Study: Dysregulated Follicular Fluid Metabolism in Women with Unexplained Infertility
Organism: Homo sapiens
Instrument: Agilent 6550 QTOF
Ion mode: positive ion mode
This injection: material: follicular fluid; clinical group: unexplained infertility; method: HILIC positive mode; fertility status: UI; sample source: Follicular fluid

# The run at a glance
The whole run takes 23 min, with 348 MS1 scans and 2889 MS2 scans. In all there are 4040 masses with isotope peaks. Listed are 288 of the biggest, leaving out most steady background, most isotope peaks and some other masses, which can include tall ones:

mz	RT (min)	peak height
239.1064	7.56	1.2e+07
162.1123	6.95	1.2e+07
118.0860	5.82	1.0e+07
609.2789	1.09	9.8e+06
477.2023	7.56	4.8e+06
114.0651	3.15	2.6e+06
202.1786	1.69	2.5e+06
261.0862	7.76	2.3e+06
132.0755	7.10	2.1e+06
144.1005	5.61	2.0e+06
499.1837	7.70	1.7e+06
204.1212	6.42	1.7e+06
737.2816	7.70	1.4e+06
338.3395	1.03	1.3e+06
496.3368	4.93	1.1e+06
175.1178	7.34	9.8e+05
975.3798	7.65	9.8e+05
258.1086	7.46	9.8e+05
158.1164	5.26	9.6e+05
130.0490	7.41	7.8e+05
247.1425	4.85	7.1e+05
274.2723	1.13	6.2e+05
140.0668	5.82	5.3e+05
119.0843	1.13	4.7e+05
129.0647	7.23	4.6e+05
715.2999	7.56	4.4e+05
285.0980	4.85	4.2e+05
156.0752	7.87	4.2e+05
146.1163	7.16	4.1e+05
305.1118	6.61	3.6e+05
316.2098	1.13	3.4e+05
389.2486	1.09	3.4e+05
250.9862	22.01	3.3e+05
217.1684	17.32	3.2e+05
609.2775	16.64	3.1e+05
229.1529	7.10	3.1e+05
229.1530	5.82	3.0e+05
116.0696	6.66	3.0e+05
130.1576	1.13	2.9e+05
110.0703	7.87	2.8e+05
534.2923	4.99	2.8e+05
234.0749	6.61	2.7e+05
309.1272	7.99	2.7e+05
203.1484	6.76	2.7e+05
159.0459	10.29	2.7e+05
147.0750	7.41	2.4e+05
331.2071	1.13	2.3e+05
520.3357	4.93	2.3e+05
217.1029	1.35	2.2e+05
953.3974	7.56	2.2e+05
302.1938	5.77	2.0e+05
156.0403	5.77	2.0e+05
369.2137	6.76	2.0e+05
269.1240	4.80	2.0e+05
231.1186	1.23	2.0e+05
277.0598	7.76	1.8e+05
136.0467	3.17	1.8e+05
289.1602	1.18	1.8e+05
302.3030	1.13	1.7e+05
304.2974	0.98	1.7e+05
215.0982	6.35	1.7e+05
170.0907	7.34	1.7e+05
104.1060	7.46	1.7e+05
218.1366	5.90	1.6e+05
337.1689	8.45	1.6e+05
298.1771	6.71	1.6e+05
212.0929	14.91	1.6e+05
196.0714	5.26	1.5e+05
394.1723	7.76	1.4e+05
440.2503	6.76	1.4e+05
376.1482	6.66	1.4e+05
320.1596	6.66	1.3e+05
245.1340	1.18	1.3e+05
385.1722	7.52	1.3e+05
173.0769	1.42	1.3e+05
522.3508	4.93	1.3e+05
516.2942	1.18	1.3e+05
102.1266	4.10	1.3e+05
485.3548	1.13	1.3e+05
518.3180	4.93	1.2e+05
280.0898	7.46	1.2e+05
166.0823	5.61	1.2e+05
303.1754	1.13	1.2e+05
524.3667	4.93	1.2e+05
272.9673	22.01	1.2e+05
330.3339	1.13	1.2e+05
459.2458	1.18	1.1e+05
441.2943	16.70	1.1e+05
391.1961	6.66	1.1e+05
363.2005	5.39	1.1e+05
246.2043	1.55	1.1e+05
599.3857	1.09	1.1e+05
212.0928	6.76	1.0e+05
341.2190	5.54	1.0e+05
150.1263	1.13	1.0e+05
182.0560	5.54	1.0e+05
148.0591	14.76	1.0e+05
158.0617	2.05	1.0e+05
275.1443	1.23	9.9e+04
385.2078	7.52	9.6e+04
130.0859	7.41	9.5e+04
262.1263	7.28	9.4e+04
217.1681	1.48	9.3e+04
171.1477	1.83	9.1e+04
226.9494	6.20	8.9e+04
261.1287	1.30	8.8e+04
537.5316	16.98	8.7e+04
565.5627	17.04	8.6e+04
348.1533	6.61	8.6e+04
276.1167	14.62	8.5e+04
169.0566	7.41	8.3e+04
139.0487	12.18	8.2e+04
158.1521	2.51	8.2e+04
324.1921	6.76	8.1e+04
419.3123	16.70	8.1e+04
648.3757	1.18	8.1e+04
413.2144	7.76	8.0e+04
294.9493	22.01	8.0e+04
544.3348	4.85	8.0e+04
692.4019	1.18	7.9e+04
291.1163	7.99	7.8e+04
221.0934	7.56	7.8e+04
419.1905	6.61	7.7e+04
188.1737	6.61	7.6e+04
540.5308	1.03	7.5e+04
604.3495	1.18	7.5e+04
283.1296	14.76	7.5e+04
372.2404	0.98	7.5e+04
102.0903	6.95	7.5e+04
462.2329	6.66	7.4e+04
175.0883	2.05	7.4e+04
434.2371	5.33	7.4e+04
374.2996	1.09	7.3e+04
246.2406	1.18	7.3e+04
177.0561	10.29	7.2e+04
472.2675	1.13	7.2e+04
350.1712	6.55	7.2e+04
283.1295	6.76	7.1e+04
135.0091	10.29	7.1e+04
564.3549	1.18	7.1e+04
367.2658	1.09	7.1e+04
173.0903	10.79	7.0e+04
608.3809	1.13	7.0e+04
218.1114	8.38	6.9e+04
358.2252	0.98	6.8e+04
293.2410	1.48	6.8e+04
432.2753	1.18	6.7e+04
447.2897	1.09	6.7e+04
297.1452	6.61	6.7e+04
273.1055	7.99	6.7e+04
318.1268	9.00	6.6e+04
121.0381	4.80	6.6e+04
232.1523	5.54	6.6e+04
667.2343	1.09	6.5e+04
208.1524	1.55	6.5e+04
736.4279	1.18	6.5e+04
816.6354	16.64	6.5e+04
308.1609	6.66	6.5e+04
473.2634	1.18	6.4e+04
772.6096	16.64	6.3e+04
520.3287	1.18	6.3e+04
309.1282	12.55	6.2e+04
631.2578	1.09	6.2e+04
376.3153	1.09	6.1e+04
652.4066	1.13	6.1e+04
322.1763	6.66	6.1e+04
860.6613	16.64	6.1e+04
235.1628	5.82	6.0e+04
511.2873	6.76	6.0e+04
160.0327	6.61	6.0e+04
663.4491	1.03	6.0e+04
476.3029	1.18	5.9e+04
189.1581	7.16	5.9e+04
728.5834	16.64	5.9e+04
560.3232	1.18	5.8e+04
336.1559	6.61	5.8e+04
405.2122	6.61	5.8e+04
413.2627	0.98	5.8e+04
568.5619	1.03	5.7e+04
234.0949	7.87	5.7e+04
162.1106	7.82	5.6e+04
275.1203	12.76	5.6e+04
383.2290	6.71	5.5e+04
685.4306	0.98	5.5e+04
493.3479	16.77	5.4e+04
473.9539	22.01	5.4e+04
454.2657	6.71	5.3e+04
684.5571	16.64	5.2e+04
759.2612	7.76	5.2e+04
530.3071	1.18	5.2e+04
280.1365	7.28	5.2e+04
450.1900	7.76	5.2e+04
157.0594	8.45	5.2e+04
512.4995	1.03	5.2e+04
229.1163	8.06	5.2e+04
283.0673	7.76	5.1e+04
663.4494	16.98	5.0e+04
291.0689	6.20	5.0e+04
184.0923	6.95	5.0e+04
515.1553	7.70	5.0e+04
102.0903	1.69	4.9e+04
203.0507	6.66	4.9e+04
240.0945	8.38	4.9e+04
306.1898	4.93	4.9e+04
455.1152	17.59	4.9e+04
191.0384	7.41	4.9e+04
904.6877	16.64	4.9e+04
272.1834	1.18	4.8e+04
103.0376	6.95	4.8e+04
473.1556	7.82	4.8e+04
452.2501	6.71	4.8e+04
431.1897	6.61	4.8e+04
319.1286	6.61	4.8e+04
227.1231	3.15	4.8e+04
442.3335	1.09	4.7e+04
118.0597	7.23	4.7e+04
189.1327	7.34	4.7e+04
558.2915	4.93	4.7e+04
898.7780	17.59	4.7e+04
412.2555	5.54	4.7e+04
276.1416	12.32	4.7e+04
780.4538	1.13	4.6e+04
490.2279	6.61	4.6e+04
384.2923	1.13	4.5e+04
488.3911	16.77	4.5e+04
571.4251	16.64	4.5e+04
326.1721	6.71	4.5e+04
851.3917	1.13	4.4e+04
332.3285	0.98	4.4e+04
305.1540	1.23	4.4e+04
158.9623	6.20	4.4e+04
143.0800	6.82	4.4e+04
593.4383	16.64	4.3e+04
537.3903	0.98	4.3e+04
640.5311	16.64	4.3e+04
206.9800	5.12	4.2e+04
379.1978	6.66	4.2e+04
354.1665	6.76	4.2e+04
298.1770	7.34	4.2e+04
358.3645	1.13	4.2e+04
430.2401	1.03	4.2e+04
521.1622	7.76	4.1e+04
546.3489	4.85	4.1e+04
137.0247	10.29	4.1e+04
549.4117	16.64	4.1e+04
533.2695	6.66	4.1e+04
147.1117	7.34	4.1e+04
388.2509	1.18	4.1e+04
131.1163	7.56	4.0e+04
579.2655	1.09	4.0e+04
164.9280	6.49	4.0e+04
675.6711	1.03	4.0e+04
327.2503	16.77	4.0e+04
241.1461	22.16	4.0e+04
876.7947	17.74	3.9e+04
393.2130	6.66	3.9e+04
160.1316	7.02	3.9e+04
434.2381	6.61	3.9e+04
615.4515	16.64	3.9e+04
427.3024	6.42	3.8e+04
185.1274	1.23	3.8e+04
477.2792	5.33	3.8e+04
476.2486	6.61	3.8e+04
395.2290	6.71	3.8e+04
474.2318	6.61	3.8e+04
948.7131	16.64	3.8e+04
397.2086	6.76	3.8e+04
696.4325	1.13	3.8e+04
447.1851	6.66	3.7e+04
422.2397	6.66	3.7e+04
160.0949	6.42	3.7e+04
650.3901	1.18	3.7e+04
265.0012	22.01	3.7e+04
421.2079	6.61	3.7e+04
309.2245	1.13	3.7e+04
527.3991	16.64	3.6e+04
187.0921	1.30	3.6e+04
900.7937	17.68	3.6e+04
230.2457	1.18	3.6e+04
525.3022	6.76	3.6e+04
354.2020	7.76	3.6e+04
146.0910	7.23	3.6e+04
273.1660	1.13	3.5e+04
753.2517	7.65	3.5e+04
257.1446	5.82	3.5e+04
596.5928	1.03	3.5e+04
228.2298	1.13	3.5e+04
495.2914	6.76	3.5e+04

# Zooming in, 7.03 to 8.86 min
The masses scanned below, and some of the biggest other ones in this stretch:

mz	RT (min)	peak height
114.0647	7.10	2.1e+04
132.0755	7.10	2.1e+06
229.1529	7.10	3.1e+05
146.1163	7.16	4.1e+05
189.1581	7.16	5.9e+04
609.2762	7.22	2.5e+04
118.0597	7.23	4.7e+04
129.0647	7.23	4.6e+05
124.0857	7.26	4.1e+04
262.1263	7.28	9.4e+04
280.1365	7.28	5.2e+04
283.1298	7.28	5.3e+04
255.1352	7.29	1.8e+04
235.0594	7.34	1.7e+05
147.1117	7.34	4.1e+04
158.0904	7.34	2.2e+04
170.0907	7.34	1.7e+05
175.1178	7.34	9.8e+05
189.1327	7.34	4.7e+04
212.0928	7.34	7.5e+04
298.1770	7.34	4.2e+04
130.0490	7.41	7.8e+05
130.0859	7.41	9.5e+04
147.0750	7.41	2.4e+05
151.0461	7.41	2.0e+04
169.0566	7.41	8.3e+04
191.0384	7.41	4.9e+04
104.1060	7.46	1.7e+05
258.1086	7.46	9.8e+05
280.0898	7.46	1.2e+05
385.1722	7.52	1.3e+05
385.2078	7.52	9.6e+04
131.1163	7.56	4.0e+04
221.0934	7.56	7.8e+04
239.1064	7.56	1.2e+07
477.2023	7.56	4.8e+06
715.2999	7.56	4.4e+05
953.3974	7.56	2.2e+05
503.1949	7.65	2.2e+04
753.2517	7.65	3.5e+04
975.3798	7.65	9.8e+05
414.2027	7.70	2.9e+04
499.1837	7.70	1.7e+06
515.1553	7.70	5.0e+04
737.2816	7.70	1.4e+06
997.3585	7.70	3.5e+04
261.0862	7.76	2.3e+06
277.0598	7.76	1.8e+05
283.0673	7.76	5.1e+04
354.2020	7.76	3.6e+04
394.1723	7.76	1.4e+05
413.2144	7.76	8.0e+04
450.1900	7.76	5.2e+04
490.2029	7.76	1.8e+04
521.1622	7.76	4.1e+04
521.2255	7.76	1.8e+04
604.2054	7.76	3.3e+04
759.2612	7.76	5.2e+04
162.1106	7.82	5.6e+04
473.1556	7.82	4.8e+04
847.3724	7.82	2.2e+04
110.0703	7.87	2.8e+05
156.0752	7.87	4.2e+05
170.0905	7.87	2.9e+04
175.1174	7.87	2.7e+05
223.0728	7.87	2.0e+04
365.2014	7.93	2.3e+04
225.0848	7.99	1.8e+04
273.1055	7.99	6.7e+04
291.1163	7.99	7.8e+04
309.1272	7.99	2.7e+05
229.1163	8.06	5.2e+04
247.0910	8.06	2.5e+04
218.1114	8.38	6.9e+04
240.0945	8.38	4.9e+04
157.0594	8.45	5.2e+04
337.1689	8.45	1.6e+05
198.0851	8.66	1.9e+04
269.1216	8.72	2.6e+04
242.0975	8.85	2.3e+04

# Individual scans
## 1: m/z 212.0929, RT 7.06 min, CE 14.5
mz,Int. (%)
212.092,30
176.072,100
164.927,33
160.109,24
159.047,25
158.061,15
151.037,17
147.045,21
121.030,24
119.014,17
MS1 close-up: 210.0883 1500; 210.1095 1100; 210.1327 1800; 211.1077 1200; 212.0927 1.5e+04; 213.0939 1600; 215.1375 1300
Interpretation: Precursor loses 2 H2O to 176.072, 3 H2O to 158.061, C3H9NO2 to 121.030.

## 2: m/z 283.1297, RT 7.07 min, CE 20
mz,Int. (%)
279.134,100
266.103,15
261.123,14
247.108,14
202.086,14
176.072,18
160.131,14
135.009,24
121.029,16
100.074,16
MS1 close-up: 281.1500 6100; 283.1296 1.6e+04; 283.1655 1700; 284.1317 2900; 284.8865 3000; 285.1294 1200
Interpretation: Reads as metal adduct ion.

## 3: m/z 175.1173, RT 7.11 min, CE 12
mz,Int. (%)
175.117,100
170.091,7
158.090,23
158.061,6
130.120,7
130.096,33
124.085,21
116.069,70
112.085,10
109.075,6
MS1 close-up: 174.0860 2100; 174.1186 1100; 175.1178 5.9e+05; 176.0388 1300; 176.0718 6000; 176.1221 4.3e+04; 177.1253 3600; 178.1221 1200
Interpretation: [M+H]+ of C6H14N4O2, probably Arginine, NC(N)=NCCCC(N)C(=O)O.
Peak assignments:
112.085 C5H10N3+ (loss of CH5NO2)
116.069 C5H10NO2+ (*CCCC(N)C(=O)O)
130.096 C5H12N3O+ (loss of CH3NO)
175.117 precursor
Chance of each structure for C6H14N4O2 [M+H]+:
Arginine, NC(N)=NCCCC(N)C(=O)O (0.82)
not listed (0.18)

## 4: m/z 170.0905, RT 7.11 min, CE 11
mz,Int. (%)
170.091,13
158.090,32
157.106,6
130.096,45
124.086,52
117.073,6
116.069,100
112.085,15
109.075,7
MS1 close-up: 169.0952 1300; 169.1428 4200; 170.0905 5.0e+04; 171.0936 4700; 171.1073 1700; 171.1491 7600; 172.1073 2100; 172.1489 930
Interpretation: C7H12N3O2+; most likely C7H11N3O2 as [M+H]+. No structure assigned. This scan alone may not settle the call.
Peak assignments:
109.075 C6H9N2+ (loss of CH3NO2)
112.085 C5H10N3+ (loss of C2H2O2)
116.069 C5H10NO2+ (loss of C2H2N2)
124.086 C6H10N3+ (loss of CH2O2)
170.091 precursor
Chance of each structure:
1-Methyl-L-histidine, Cn1cnc(CC(N)C(=O)O)c1 as [M+H]+ (0.07)
3-methylhistidine, C[n+]1c[nH]cc1CC(N)C(=O)O as [M+H]+ (0.04)
not listed (0.89)

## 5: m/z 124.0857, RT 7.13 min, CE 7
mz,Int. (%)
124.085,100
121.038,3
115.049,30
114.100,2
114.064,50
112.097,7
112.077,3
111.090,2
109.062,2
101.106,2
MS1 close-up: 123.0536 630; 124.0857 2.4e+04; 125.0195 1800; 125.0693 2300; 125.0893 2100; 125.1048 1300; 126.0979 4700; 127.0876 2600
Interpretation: Ion formula C6H10N3+; adduct and structure open. Possibly formed in the source.

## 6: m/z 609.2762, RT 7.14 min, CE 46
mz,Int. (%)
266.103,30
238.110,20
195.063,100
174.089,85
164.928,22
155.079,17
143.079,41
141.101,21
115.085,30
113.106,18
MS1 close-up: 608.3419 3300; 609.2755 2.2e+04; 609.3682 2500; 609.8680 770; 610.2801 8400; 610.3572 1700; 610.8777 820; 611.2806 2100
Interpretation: Tentatively Reserpine, COC(=O)C1C2CC3c4[nH]c5cc(OC)ccc5c4CCN3CC2CC(OC(=O)c2cc(OC)c(OC)c(OC)c2)C1OC (C33H40N2O9, [M+H]+).
Peak assignments:
113.106 C6H13N2+
115.085 C5H11N2O+
141.101 C7H13N2O+
143.079 C6H11N2O2+
174.089 C11H12NO+
195.063 C10H11O4+
266.103 C16H14N2O2+•
Chance of each structure for C33H40N2O9 [M+H]+:
Reserpine, COC(=O)C1C2CC3c4[nH]c5cc(OC)ccc5c4CCN3CC2CC(OC(=O)c2cc(OC)c(OC)c(OC)c2)C1OC (0.62)
Methoserpidine, COC(=O)C1C2CC3c4[nH]c5ccc(OC)cc5c4CCN3CC2CC(OC(=O)c2cc(OC)c(OC)c(OC)c2)C1OC (0.12)
not listed (0.26)

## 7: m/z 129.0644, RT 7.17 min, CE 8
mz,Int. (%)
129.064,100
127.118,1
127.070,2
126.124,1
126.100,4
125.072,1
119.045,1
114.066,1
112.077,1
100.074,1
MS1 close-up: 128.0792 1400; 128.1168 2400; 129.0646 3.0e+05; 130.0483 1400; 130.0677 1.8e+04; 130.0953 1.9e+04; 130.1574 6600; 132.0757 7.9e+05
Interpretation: Best ion formula, uncertain: C5H9N2O2+. This scan alone may not settle the call.

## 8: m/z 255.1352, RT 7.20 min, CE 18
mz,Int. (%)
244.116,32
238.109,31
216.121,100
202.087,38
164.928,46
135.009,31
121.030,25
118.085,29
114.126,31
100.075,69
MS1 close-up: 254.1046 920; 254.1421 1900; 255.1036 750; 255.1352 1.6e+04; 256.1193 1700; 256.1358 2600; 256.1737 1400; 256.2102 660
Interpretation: Precursor loses NH3 to 238.109. Fragments with one fitting formula: 118.085 C5H12NO2+, 114.126 C7H16N+.

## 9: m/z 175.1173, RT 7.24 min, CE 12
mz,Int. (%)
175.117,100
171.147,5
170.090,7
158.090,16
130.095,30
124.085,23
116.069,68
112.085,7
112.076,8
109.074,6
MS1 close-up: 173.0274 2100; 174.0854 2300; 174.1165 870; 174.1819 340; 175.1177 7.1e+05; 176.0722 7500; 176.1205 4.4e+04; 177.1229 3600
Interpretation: Tentatively Arginine, NC(N)=NCCCC(N)C(=O)O (C6H14N4O2, [M+H]+). This scan alone may not settle the call.
Peak assignments:
116.069 C5H10NO2+ (loss of CH5N3)
130.095 C5H12N3O+ (loss of CH3NO)
175.117 precursor
Chance of each structure for C6H14N4O2 [M+H]+:
Arginine, NC(N)=NCCCC(N)C(=O)O (0.60)
not listed (0.40)

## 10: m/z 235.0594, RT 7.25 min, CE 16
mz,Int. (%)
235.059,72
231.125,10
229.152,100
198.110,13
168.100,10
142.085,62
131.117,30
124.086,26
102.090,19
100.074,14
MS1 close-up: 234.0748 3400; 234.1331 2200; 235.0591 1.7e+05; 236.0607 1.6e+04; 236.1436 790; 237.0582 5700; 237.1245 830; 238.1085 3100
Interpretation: Not annotated.

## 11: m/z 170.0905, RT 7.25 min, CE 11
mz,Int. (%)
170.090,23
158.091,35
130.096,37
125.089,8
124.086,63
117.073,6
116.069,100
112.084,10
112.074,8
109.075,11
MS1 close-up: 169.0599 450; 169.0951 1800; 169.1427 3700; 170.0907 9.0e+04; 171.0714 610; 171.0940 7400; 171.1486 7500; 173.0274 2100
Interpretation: C7H12N3O2+; most likely C7H11N3O2 as [M+H]+. No structure assigned. This scan alone may not settle the call.
Peak assignments:
109.075 C6H9N2+ (loss of CH3NO2)
112.074 C6H10NO+ (loss of CH2N2O)
116.069 C5H10NO2+ (loss of C2H2N2)
124.086 C6H10N3+ (loss of CH2O2)
170.090 precursor
Chance of each structure:
1-Methyl-L-histidine, Cn1cnc(CC(N)C(=O)O)c1 as [M+H]+ (0.07)
3-methylhistidine, C[n+]1c[nH]cc1CC(N)C(=O)O as [M+H]+ (0.04)
not listed (0.89)

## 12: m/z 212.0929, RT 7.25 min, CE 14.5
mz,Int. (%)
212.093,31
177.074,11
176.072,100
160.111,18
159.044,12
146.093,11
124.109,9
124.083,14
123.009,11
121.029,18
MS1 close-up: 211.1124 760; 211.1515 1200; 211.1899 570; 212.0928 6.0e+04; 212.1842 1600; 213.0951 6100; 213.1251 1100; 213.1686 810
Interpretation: Precursor loses 2 H2O to 176.072, C3H9NO2 to 121.029. Formula candidates: C7H18NO4S+, score 0.11.

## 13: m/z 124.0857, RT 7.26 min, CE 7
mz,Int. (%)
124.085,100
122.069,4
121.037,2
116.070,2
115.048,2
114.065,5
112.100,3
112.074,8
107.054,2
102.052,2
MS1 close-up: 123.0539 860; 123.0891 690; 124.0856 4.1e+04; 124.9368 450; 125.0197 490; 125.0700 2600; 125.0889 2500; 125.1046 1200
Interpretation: Ion formula C6H10N3+; adduct and structure open. Possibly formed in the source.

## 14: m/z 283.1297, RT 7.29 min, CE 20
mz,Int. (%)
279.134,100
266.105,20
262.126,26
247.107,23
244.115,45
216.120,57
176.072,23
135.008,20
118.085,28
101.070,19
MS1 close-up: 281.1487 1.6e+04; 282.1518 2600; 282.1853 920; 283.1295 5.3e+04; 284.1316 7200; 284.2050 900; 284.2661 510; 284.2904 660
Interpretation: Best ion formula, uncertain: C10H23N2O5S+. This scan alone may not settle the call. Much of the strong signal is not assigned to this ion.

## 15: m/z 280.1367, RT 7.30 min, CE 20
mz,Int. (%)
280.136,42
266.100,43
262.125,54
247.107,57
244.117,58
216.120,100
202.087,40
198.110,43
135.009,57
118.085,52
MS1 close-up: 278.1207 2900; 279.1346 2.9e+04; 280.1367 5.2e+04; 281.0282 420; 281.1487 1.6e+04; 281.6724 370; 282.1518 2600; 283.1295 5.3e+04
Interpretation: C11H22NO7+; most likely C11H21NO7 as [M+H]+. No structure assigned.

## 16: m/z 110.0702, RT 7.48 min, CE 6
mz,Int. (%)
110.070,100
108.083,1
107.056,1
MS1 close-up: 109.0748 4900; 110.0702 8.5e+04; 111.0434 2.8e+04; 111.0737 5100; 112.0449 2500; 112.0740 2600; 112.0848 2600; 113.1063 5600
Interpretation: Ion formula C5H8N3+; adduct and structure open. Possibly formed in the source.

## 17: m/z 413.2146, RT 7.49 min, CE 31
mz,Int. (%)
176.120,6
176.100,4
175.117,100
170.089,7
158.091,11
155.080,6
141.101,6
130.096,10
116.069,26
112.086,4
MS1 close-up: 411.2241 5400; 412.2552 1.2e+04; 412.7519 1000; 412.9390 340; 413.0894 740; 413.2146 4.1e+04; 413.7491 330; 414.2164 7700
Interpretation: Fragments with one fitting formula: 158.091 C6H12N3O2+, 130.096 C5H12N3O+, 116.069 C5H10NO2+.

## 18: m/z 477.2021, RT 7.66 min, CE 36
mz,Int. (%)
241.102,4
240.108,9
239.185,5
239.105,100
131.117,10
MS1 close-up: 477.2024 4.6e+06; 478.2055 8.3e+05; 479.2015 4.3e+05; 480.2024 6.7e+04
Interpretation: Ion formula C16H37N4O8S2+; adduct and structure open. Likely class: Diazinanes.
Peak assignments:
131.117 C6H15N2O+
239.185 C12H23N4O+

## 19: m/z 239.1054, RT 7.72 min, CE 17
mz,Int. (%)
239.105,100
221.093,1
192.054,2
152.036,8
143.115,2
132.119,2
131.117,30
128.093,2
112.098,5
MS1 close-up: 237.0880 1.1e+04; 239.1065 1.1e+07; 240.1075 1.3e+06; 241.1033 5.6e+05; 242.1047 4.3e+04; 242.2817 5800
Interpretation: Tentative: 4-(2-Hydroxyethyl)-1-piperazineethanesulfonic acid (C8H18N2O4S, [M+H]+), O=S(=O)([O-])CCN1CC[NH+](CCO)CC1, or a close isomer.
Peak assignments:
131.117 C6H15N2O+
152.036 C4H10NO3S+ (loss of C4H9NO)
221.093 C8H17N2O3S+ (loss of H2O)
239.105 precursor

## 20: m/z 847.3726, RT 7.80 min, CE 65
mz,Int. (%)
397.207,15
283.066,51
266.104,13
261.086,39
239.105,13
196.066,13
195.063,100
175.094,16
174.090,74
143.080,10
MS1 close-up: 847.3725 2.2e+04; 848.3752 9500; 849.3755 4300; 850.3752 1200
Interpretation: Fragments with one fitting formula: 143.080 C6H11N2O2+.

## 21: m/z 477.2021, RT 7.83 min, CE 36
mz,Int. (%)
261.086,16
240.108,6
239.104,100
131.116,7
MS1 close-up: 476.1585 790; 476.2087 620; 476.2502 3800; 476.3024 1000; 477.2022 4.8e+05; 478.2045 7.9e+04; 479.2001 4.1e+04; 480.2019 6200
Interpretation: Appears at about the same time as scan 19, and the two masses fit one molecule, C8H18N2O4S, as [M+H]+ there and [2M+H]+ here. So this ion is probably C16H37N4O8S2+.
Peak assignments:
131.116 C6H15N2O+

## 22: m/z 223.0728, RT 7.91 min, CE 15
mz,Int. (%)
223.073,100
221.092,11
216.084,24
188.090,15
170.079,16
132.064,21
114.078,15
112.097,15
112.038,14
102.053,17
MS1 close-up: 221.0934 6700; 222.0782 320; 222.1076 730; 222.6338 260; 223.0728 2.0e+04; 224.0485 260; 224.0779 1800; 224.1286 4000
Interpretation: Possibly a dimer of the ion at 112.038. Fragments with one fitting formula: 132.064 C5H10NO3+, 102.053 C4H8NO2+.

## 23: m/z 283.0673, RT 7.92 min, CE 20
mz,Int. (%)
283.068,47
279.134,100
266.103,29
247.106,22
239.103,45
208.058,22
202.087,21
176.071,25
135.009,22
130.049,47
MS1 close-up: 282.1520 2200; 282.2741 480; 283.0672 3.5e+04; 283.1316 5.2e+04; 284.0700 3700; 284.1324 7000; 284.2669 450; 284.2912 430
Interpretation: Fragments with one fitting formula: 130.049 C5H8NO3+. The spectrum may be mixed.

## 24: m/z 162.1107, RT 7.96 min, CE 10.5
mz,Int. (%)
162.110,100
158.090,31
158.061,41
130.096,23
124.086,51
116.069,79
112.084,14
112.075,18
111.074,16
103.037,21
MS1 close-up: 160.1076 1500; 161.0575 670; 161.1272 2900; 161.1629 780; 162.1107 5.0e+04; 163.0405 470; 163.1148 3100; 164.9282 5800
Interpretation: Precursor loses C2H6O to 116.069, C3H9N to 103.037. Fragments with one fitting formula: 130.096 C5H12N3O+, 116.069 C5H10NO2+, 103.037 C4H7O3+.

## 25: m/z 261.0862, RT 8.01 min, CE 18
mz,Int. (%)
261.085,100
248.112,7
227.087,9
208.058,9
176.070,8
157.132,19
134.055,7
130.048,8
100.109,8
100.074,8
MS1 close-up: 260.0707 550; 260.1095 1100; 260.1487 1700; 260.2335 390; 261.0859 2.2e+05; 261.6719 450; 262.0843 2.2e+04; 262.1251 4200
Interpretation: Tentatively 4-(2-Hydroxyethyl)-1-piperazineethanesulfonic acid, O=S(=O)(O)CCN1CCN(CCO)CC1 (C8H18N2O4S, [M+Na]+).
Peak assignments:
100.074 C5H10NO+
130.048 C5H8NO3+
157.132 C8H17N2O+
261.085 precursor
Chance of each structure for C8H18N2O4S [M+Na]+:
4-(2-Hydroxyethyl)-1-piperazineethanesulfonic acid, O=S(=O)(O)CCN1CCN(CCO)CC1 (0.61)
not listed (0.39)

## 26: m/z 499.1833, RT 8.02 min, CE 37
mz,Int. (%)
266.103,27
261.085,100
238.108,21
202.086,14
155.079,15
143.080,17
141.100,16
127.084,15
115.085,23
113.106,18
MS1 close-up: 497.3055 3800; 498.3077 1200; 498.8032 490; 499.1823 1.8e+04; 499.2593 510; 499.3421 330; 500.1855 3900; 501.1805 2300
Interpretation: Appears at about the same time as scan 25, and the two masses fit one molecule, C8H18N2O4S, as [M+Na]+ there and [2M+Na]+ here. The ion is then C16H36N4NaO8S2+.
Peak assignments:
113.106 C6H13N2+
141.100 C7H13N2O+
143.080 C6H11N2O2+
155.079 C5H12N2NaO2+
202.086 C7H17NNaO2S+
238.108 C9H20NO4S+
266.103 C10H20NO5S+

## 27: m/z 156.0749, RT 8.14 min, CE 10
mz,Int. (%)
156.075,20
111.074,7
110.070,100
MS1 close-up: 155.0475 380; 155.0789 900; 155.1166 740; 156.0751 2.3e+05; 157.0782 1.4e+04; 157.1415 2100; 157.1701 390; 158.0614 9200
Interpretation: Best structure, with high confidence: histidine, NC(Cc1c[nH]cn1)C(=O)O (C6H9N3O2, [M+H]+).
Peak assignments:
110.070 C5H8N3+ histidine immonium
156.075 precursor
Chance of each structure for C6H9N3O2 [M+H]+:
histidine, NC(Cc1c[nH]cn1)C(=O)O (0.90)
not listed (0.10)

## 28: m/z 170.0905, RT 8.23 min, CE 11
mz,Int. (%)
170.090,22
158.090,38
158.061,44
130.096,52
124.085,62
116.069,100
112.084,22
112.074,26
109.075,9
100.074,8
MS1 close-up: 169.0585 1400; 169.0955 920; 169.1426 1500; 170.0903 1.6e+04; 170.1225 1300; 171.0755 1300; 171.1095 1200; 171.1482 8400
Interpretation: C7H12N3O2+; most likely C7H11N3O2 as [M+H]+. No structure assigned. This scan alone may not settle the call.
Peak assignments:
100.074 C5H10NO+ (loss of C2H2N2O)
109.075 C6H9N2+ (loss of CH3NO2)
112.074 C6H10NO+ (loss of CH2N2O)
116.069 C5H10NO2+ (loss of C2H2N2)
124.085 C6H10N3+ (loss of CH2O2)
170.090 precursor
Chance of each structure:
1-Methyl-L-histidine, Cn1cnc(CC(N)C(=O)O)c1 as [M+H]+ (0.07)
3-methylhistidine, C[n+]1c[nH]cc1CC(N)C(=O)O as [M+H]+ (0.04)
not listed (0.89)

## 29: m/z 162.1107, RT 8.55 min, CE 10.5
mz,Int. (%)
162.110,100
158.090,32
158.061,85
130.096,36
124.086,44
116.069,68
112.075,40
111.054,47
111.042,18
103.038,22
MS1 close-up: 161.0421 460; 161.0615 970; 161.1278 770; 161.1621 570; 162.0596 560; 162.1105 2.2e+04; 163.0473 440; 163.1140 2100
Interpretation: Best ion formula, uncertain: C7H16NO3+. This spectrum alone may not be enough to confirm it. Much of the strong signal is not assigned to this ion.

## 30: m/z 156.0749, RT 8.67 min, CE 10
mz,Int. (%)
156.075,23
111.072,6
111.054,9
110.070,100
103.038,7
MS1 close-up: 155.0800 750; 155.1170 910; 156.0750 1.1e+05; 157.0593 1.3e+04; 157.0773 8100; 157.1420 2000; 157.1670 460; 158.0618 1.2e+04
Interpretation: [M+H]+ of C6H9N3O2, probably histidine, NC(Cc1c[nH]cn1)C(=O)O.
Peak assignments:
110.070 C5H8N3+ histidine immonium
111.054 C5H7N2O+ (loss of CH3NO)
156.075 precursor
Chance of each structure for C6H9N3O2 [M+H]+:
histidine, NC(Cc1c[nH]cn1)C(=O)O (0.89)
not listed (0.11)

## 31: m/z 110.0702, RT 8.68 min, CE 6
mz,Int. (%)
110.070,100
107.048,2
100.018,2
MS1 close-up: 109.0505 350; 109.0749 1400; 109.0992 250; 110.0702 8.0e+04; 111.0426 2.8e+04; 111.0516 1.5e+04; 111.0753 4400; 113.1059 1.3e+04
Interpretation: This mass peaks at the same time as that of scan 27, whose fragments include this mass, so it may be a piece formed before the scan. From this scan alone: Ion formula C5H8N3+; adduct and structure open. Possibly formed in the source.

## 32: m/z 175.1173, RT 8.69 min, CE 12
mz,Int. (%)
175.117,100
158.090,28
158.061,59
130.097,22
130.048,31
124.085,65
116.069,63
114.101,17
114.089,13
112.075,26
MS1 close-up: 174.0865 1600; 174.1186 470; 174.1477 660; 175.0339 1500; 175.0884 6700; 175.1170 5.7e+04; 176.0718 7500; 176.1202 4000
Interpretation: Best ion formula, uncertain: C6H15N4O2+.

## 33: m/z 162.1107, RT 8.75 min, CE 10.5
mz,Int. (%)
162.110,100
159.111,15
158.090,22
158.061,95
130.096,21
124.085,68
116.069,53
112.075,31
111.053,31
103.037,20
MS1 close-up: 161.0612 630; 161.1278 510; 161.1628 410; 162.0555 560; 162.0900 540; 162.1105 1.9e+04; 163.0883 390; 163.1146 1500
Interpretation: Best ion formula, uncertain: C7H16NO3+. This spectrum alone may not be enough to confirm it. Much of the strong signal is not assigned to this ion.

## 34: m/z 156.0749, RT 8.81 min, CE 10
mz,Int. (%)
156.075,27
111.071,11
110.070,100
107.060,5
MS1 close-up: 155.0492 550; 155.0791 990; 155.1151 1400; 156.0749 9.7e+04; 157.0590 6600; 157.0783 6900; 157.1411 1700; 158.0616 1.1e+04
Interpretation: histidine, NC(Cc1c[nH]cn1)C(=O)O or a close isomer (C6H9N3O2, [M+H]+).
Peak assignments:
110.070 C5H8N3+ (loss of CH2O2)
156.075 precursor
Chance of each structure for C6H9N3O2 [M+H]+:
histidine, NC(Cc1c[nH]cn1)C(=O)O (0.23)
not listed (0.77)

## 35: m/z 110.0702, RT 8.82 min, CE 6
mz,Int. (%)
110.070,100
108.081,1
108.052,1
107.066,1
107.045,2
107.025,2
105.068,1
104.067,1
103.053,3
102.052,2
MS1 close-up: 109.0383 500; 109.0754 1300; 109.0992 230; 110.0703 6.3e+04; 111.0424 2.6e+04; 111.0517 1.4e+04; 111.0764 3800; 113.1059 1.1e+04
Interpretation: This mass peaks at the same time as that of scan 27, which has this ion among its fragments, so it may be a piece broken off in the ion source. Without that clue: Ion formula C5H8N3+; adduct and structure open. Possibly formed in the source.

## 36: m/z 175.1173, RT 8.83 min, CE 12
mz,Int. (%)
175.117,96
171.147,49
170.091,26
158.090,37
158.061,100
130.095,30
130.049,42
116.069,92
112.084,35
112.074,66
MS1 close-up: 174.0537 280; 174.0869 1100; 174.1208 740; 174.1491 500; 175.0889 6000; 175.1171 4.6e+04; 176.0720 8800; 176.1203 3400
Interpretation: Best ion formula, uncertain: C6H15N4O2+. This scan alone may not settle the call.

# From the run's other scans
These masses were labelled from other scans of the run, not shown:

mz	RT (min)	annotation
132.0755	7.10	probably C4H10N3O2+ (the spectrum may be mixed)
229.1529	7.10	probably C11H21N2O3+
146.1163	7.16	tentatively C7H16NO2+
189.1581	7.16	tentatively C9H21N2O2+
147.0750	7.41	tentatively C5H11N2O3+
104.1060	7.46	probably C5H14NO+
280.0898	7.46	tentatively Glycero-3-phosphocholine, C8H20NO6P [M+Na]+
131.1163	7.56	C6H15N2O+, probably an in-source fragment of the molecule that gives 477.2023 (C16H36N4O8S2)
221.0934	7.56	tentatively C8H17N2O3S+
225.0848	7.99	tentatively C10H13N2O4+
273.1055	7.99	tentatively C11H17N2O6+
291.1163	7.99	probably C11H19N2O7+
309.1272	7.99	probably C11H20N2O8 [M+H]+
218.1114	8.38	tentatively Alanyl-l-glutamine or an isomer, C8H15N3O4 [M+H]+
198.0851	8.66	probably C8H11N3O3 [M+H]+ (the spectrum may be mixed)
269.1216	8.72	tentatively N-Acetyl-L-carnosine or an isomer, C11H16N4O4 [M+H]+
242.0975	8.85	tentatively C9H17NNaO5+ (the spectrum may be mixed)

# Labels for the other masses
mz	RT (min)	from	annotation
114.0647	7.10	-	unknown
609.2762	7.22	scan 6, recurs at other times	tentatively Reserpine, C33H40N2O9 [M+H]+, often an added standard (perhaps background, or a peak's tail)
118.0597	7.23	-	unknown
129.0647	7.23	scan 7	tentatively C5H9N2O2+
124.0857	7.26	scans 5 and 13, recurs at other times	probably C6H10N3+ (perhaps background, or a peak's tail)
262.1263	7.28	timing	probably [M+H-H2O]+ of the molecule that gives 280.1365 (C11H21NO7)
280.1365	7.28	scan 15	probably C11H21NO7 [M+H]+
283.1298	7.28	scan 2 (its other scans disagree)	probably a metal adduct ion
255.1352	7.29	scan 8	unknown
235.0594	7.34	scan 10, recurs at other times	unknown (perhaps background, or a peak's tail)
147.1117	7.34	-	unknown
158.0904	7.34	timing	probably [M+H-NH3]+ of the molecule that gives 175.1178 (likely Arginine)
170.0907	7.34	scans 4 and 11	probably C7H11N3O2 [M+H]+
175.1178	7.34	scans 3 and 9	likely Arginine, C6H14N4O2 [M+H]+
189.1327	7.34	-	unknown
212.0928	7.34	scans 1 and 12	unknown
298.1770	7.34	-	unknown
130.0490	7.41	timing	probably [M+H-NH3]+ of the molecule that gives 147.0750 (tentatively C5H10N2O3)
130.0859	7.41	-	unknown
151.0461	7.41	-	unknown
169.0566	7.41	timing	probably [M+Na]+ of the molecule that gives 147.0750 (tentatively C5H10N2O3)
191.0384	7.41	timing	probably [M+2Na-H]+ of the molecule that gives 147.0750 (tentatively C5H10N2O3)
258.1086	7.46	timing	probably [M+H]+ of the molecule that gives 280.0898 (tentatively Glycero-3-phosphocholine)
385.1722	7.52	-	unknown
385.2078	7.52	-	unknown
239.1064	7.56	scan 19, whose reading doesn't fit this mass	unknown
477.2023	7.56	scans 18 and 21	C16H37N4O8S2+, which with 953.3974, 975.3798 and 131.1163 fits [M+H]+ of C16H36N4O8S2
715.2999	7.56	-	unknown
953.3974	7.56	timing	probably [2M+H]+ of the molecule that gives 477.2023 (C16H36N4O8S2)
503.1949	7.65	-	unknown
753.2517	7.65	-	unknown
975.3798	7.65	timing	probably [2M+Na]+ of the molecule that gives 477.2023 (C16H36N4O8S2)
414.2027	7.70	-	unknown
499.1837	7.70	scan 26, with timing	probably [2M+Na]+ of the molecule that gives 261.0862 (C8H18N2O4S), usually a lab contaminant
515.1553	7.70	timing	probably [2M+K]+ of the molecule that gives 261.0862 (C8H18N2O4S), usually a lab contaminant
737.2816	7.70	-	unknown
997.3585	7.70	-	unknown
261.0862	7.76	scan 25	tentatively 4-(2-Hydroxyethyl)-1-piperazineethanesulfonic acid, C8H18N2O4S [M+Na]+, usually a lab contaminant
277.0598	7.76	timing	probably [M+K]+ of the molecule that gives 261.0862 (C8H18N2O4S), usually a lab contaminant
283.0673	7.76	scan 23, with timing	probably [M+2Na-H]+ of the molecule that gives 261.0862 (C8H18N2O4S), usually a lab contaminant
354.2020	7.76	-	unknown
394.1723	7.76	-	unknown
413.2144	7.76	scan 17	unknown
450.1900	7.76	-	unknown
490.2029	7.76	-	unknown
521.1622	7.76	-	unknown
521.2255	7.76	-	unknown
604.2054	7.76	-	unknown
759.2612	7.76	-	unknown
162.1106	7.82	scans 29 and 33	tentatively C7H16NO3+ (the spectrum may be mixed)
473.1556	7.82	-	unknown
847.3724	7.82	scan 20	unknown
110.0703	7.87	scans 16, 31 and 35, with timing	C5H8N3+, probably an in-source fragment of the molecule that gives 156.0752 (histidine)
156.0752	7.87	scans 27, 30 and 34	histidine, C6H9N3O2 [M+H]+
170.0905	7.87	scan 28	probably C7H11N3O2 [M+H]+
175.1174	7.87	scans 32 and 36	tentatively C6H15N4O2+
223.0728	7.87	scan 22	unknown
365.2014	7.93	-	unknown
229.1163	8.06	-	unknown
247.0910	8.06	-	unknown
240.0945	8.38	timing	probably [M+Na]+ of the molecule that gives 218.1114 (tentatively Alanyl-l-glutamine or an isomer)
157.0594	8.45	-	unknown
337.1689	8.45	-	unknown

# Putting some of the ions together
- At 7.28 min, 2 masses probably come from one molecule, C11H21NO7: 280.1365 [M+H]+ and 262.1263 [M+H-H2O]+.
- At 7.34 min, 2 masses probably come from one molecule, likely Arginine (C6H14N4O2): 175.1178 [M+H]+ and 158.0904 [M+H-NH3]+.
- At 7.41 min, 4 masses probably come from one molecule, C5H10N2O3: 147.0750 [M+H]+, 169.0566 [M+Na]+, 191.0384 [M+2Na-H]+ and 130.0490 [M+H-NH3]+.
- At 7.46 min, 2 masses probably come from one molecule, tentatively Glycero-3-phosphocholine (C8H20NO6P): 280.0898 [M+Na]+ and 258.1086 [M+H]+.
- At 7.56 min, 4 masses probably come from one molecule, C16H36N4O8S2: 477.2023 [M+H]+, 953.3974 [2M+H]+, 975.3798 [2M+Na]+ and 131.1163 fragment.
- At 7.76 min, 5 masses probably come from one molecule, tentatively 4-(2-Hydroxyethyl)-1-piperazineethanesulfonic acid (C8H18N2O4S), usually a lab contaminant: 261.0862 [M+Na]+, 277.0598 [M+K]+, 283.0673 [M+2Na-H]+, 499.1837 [2M+Na]+ and 515.1553 [2M+K]+.
- At 7.87 min, 2 masses probably come from one molecule, histidine (C6H9N3O2): 156.0752 [M+H]+ and 110.0703 fragment.
- At 8.38 min, 2 masses probably come from one molecule, tentatively Alanyl-l-glutamine or an isomer (C8H15N3O4): 218.1114 [M+H]+ and 240.0945 [M+Na]+.